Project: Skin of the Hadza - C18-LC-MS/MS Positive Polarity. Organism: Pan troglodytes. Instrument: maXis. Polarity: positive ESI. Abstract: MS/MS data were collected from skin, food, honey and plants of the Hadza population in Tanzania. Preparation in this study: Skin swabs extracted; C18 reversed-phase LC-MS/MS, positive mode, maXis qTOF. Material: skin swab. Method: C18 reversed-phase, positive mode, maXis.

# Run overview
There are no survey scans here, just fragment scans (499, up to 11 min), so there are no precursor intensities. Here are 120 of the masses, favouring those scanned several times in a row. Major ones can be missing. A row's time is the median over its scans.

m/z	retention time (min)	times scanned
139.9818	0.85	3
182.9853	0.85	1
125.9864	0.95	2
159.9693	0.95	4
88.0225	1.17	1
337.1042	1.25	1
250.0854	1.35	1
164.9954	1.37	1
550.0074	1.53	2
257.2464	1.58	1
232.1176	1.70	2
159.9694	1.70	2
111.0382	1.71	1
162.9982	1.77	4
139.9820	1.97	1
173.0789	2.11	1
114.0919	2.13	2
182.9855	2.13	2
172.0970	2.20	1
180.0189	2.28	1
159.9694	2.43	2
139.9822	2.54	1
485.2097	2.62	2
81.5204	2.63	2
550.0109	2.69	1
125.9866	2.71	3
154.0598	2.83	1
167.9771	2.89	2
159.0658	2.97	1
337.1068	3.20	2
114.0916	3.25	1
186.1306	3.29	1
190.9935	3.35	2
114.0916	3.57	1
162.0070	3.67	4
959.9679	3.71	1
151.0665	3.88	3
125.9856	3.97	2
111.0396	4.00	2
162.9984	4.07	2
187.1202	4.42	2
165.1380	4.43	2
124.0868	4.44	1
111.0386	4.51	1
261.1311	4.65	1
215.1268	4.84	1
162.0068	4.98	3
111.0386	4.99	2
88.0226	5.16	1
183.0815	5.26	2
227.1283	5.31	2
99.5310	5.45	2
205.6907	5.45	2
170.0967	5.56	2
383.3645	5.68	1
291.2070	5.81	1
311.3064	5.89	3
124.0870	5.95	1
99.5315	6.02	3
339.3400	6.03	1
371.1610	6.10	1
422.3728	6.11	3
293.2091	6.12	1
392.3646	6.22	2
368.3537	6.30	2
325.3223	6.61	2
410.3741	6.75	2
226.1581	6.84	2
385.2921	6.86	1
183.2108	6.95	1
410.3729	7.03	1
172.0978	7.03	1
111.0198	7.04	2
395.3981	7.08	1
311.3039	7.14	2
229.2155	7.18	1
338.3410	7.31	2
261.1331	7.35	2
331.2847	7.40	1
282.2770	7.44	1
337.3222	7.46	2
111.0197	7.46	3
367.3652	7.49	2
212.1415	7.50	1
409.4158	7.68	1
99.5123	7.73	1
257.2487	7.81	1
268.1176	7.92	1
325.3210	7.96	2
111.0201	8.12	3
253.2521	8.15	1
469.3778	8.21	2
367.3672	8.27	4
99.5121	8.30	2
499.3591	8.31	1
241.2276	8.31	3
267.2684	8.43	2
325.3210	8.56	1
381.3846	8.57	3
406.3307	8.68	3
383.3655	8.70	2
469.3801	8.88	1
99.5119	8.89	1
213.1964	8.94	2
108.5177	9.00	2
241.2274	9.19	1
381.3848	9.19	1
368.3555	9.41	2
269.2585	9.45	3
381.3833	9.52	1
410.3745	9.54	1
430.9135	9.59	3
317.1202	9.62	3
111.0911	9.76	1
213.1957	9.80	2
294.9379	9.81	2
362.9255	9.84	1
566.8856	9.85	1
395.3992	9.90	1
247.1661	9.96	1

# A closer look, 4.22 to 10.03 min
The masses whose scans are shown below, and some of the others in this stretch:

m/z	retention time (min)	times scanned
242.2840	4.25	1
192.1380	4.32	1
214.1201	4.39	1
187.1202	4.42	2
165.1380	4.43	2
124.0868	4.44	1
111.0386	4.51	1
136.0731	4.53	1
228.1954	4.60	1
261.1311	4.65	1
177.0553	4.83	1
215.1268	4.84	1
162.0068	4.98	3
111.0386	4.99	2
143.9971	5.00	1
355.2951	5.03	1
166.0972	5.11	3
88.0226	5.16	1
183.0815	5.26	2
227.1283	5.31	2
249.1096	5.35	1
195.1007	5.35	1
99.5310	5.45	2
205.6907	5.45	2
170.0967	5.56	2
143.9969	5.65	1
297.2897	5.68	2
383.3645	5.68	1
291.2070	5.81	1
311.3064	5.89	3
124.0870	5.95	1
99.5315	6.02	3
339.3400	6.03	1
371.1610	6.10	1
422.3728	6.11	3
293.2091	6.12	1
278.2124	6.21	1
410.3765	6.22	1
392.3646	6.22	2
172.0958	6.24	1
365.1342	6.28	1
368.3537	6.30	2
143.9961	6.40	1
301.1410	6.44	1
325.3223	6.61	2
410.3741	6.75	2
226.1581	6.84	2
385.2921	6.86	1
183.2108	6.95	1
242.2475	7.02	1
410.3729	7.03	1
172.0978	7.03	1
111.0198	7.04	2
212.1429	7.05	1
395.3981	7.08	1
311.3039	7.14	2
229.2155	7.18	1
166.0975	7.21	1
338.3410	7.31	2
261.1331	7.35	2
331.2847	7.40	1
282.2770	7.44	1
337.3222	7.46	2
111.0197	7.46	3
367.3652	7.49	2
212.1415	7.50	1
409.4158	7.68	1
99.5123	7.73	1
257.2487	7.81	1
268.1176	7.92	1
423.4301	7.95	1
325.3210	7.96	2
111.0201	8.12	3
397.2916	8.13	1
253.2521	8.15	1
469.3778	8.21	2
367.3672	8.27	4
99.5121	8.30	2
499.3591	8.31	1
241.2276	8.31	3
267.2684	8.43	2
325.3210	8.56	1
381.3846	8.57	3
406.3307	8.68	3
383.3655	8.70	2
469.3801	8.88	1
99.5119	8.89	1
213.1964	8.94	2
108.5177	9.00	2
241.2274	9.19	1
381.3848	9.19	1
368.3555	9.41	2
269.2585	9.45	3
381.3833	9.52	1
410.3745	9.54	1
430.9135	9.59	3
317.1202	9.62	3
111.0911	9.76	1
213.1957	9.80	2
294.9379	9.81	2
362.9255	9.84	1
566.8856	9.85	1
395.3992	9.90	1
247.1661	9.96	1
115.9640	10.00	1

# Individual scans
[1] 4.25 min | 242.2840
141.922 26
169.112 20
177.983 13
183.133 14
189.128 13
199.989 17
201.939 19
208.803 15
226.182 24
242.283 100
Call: Composition C16H36N+; not identified further. This scan alone may not settle the call. Some main peaks are unassigned, so the spectrum may be mixed.

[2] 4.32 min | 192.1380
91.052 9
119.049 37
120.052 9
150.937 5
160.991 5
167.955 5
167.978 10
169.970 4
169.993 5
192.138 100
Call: Composition C12H18NO+; not identified further.

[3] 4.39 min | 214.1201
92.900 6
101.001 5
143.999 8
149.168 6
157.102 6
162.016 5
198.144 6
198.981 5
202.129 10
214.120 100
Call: Composition C12H17NNaO+; not identified further. Another ion of the same compound would help confirm this.

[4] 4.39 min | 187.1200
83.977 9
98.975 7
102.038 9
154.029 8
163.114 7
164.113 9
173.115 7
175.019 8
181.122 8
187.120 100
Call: Tentative composition C10H16N2Na+. Another ion of the same compound would help confirm this.

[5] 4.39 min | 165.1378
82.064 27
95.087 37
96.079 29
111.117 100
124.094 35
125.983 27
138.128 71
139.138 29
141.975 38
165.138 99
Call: Tentative composition C10H17N2+. The call may need more than this one scan.

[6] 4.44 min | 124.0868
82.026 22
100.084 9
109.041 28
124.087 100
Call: Tentative composition C6H10N3+. This scan alone may not settle the call.

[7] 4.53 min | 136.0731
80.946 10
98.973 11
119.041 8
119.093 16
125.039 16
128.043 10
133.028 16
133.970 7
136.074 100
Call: Tentative composition C6H11NNaO+. This scan alone may not settle the call.

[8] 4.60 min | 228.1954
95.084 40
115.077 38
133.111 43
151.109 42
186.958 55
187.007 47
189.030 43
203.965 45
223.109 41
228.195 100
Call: Tentative composition C13H26NO2+. This scan alone may not settle the call. Some main peaks are unassigned, so the spectrum may be mixed.

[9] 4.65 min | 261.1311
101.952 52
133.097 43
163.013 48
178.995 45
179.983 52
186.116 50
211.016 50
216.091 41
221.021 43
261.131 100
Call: Fragments with one fitting formula: 133.097 C5H13N2O2+. No confident formula. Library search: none.

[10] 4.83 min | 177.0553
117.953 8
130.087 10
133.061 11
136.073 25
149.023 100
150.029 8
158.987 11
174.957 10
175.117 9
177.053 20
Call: Losses from the precursor: C2H4 to 149.023. Tentative composition C10H9O3+.

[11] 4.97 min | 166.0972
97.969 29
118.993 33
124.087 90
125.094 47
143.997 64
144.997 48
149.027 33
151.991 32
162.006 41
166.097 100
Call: Losses from the precursor: C2H2O to 124.087. Tentative composition C8H12N3O+. This scan alone may not settle the call. Some main peaks are unassigned, so the spectrum may be mixed.

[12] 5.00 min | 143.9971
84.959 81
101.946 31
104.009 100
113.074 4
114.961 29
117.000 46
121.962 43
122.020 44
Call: Likely inorganic or metal-containing ion. This scan alone may not settle the call.

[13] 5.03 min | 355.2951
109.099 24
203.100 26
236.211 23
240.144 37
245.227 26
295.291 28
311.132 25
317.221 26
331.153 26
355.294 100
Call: Tentative composition C20H39N2O3+. This scan alone may not settle the call. Some main peaks are unassigned, so the spectrum may be mixed.

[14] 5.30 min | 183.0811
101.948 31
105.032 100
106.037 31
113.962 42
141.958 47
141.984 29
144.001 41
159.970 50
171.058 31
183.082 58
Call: Tentative composition C13H11O+. Some main peaks are unassigned, so the spectrum may be mixed.

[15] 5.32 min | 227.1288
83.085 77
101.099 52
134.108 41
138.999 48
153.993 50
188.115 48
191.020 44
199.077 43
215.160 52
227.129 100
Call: Fragments with one fitting formula: 83.085 C6H11+. No confident formula. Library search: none.

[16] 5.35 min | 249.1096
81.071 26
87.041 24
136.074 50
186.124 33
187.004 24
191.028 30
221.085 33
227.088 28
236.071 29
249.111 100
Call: Tentative composition C12H18NaO4+. Another ion of the same compound would help confirm this. Some main peaks are unassigned, so the spectrum may be mixed.

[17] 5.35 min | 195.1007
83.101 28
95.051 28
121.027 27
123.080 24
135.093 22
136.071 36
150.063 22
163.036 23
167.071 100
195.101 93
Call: Composition C11H15O3+; not identified further. This scan alone may not settle the call. Some main peaks are unassigned, so the spectrum may be mixed.

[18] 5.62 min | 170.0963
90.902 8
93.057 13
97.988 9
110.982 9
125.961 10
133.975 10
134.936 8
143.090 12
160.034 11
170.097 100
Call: Tentative composition C12H12N+. This scan alone may not settle the call.

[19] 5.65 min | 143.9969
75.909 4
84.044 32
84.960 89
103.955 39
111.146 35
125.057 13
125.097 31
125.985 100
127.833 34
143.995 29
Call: Likely inorganic or metal-containing ion. This scan alone may not settle the call.

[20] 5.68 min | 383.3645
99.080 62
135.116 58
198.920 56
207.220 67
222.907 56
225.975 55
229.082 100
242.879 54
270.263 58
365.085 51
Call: No confident formula. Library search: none.

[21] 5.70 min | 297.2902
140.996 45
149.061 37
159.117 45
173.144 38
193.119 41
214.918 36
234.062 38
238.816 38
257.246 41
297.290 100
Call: Tentative composition C18H37N2O+. This scan alone may not settle the call. Some main peaks are unassigned, so the spectrum may be mixed.

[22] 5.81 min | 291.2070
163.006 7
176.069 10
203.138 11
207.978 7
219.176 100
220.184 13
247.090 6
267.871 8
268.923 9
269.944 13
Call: Candidate ion formulas, none certain: C17H27N2O2+ 0.20. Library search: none.

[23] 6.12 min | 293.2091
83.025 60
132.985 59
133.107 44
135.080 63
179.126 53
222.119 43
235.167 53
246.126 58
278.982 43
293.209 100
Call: Tentative composition C16H30NaO3+. Another ion of the same compound would help confirm this. Some main peaks are unassigned, so the spectrum may be mixed.

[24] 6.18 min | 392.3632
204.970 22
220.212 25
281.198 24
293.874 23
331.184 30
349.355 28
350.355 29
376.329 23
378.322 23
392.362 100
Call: Losses from the precursor: C2H2O to 350.355. No confident formula. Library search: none.

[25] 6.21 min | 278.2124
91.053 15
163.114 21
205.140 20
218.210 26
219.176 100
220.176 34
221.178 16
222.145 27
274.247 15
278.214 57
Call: Composition C17H28NO2+; not identified further. Some main peaks are unassigned, so the spectrum may be mixed.

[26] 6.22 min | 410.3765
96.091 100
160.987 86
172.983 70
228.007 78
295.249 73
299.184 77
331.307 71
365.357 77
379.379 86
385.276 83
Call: Losses from the precursor: CH3NO to 365.357. No confident formula. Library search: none.

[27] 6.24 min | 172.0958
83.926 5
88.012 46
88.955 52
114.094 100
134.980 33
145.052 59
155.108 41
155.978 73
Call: Composition C8H14NO3+; not identified further. This scan alone may not settle the call. Some main peaks are unassigned, so the spectrum may be mixed.

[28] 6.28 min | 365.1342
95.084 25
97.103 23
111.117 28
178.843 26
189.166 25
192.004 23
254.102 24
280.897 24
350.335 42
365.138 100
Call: Fragments with one fitting formula: 111.117 C8H15+, 97.103 C7H13+. No confident formula. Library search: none.

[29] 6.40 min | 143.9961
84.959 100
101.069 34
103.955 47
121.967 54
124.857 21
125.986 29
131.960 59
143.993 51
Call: Likely inorganic or metal-containing ion.

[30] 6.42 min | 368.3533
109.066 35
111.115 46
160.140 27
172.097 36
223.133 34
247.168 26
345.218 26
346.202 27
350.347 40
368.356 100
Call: Tentative composition C23H46NO2+. Some main peaks are unassigned, so the spectrum may be mixed.

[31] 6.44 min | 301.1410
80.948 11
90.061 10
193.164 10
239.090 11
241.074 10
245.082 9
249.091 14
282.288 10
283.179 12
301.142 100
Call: Tentative composition C16H22NaO4+. Another ion of the same compound would help confirm this.

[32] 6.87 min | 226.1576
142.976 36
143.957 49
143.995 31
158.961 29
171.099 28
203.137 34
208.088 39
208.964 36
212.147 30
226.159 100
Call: Tentative composition C16H20N+. This scan alone may not settle the call. Some main peaks are unassigned, so the spectrum may be mixed.

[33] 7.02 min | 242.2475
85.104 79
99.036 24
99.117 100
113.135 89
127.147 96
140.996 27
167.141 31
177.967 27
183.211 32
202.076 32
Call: Tentative composition C15H32NO+. Some main peaks are unassigned, so the spectrum may be mixed.

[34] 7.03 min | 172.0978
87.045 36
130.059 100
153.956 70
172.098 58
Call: Tentative composition C8H14NO3+. This scan alone may not settle the call.

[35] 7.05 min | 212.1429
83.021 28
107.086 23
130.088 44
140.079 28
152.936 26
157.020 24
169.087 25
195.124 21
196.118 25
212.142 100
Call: Tentative composition C15H18N+. This scan alone may not settle the call. Some main peaks are unassigned, so the spectrum may be mixed.

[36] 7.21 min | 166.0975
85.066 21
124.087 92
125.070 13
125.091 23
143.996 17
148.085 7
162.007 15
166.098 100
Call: Likely formula C8H11N3O ([M+H]+, ion C8H12N3O+). Likely class: Organonitrogen compounds.
Ranked candidates for C8H11N3O [M+H]+: N-(4,6-dimethylpyrimidin-2-yl)acetamide, CC(=O)Nc1nc(C)cc(C)n1 (5%) | N-(2,5-dimethylpyrimidin-4-yl)acetamide, CC(=O)Nc1nc(C)ncc1C (in silico) (5%) | other (90%)

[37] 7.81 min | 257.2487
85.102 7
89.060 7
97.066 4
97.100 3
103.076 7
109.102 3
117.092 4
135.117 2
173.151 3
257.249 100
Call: Composition C16H33O2+; not identified further. Likely class: Fatty Acyls.

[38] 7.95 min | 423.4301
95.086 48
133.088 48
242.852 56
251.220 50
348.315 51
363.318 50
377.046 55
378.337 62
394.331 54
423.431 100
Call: Fragments with one fitting formula: 95.086 C7H11+. No confident formula. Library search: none.

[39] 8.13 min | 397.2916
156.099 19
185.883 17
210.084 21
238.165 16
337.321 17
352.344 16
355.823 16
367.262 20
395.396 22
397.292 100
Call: No confident formula. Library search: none.

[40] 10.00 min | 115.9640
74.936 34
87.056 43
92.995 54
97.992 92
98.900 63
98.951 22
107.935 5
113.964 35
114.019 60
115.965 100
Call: No confident formula. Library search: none.

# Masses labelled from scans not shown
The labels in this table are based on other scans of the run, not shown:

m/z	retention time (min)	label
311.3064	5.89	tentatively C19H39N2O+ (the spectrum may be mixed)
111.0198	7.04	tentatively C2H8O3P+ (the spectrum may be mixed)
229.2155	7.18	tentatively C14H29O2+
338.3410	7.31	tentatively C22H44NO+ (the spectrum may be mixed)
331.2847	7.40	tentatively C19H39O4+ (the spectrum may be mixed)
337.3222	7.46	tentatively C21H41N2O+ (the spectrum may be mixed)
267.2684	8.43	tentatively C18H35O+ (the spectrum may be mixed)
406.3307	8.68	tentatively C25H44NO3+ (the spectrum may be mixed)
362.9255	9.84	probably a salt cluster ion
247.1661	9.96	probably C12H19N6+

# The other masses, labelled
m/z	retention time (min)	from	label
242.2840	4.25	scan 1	probably C16H36N+ (the spectrum may be mixed)
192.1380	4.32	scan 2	probably C12H18NO+
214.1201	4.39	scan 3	probably C12H17NNaO+
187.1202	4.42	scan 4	tentatively C10H16N2Na+
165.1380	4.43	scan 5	tentatively C10H17N2+
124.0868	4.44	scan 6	tentatively C6H10N3+
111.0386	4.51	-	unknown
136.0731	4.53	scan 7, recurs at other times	tentatively C6H11NNaO+ (perhaps background, or a peak's tail)
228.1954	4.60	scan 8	tentatively C13H26NO2+ (the spectrum may be mixed)
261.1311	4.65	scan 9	unknown
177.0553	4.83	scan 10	tentatively C10H9O3+
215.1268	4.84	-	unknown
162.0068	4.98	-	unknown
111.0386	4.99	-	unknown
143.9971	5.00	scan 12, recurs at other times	probably an inorganic or metal-containing ion (perhaps background, or a peak's tail)
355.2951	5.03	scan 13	tentatively C20H39N2O3+ (the spectrum may be mixed)
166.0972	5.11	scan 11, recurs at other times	tentatively C8H12N3O+ (the spectrum may be mixed) (perhaps background, or a peak's tail)
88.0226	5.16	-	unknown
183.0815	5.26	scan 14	tentatively C13H11O+ (the spectrum may be mixed)
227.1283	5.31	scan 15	unknown
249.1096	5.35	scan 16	tentatively C12H18NaO4+ (the spectrum may be mixed)
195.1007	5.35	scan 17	probably C11H15O3+ (the spectrum may be mixed)
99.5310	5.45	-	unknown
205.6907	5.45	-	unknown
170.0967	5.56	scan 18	tentatively C12H12N+
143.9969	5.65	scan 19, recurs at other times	probably an inorganic or metal-containing ion (perhaps background, or a peak's tail)
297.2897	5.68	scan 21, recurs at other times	tentatively C18H37N2O+ (the spectrum may be mixed) (perhaps background, or a peak's tail)
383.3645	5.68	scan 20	unknown
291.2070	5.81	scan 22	unknown
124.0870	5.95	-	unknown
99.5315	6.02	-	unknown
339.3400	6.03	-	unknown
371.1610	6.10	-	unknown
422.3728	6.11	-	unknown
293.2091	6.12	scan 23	tentatively C16H30NaO3+ (the spectrum may be mixed)
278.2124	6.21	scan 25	probably C17H28NO2+ (the spectrum may be mixed)
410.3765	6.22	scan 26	unknown
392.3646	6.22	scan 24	unknown
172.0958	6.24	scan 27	probably C8H14NO3+ (the spectrum may be mixed)
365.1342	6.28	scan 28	unknown
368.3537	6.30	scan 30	tentatively C23H46NO2+ (the spectrum may be mixed)
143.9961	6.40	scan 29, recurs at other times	probably an inorganic or metal-containing ion (perhaps background, or a peak's tail)
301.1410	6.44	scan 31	tentatively C16H22NaO4+
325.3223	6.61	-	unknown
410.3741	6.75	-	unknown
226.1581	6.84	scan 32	tentatively C16H20N+ (the spectrum may be mixed)
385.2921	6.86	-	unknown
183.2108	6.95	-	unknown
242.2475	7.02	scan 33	tentatively C15H32NO+ (the spectrum may be mixed)
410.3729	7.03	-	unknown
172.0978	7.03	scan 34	tentatively C8H14NO3+
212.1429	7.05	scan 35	tentatively C15H18N+ (the spectrum may be mixed)
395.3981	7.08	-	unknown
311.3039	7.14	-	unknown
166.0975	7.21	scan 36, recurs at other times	probably C8H11N3O [M+H]+ (perhaps background, or a peak's tail)
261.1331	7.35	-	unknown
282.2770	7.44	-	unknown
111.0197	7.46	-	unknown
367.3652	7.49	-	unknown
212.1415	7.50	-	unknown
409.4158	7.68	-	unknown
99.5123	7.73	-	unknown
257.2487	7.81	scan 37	C16H33O2+
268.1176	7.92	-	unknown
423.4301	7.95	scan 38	unknown
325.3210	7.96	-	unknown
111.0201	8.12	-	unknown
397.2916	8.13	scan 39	unknown
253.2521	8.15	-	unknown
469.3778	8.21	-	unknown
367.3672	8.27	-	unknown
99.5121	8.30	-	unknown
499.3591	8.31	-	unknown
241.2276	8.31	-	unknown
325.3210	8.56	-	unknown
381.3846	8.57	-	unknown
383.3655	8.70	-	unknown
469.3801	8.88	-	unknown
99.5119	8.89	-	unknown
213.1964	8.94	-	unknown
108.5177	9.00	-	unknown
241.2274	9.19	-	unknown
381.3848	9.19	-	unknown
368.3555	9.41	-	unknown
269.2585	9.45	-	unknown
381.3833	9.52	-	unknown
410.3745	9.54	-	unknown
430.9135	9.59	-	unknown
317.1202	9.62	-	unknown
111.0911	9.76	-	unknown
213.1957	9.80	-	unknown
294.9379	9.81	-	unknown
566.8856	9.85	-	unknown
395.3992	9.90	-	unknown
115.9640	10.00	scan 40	unknown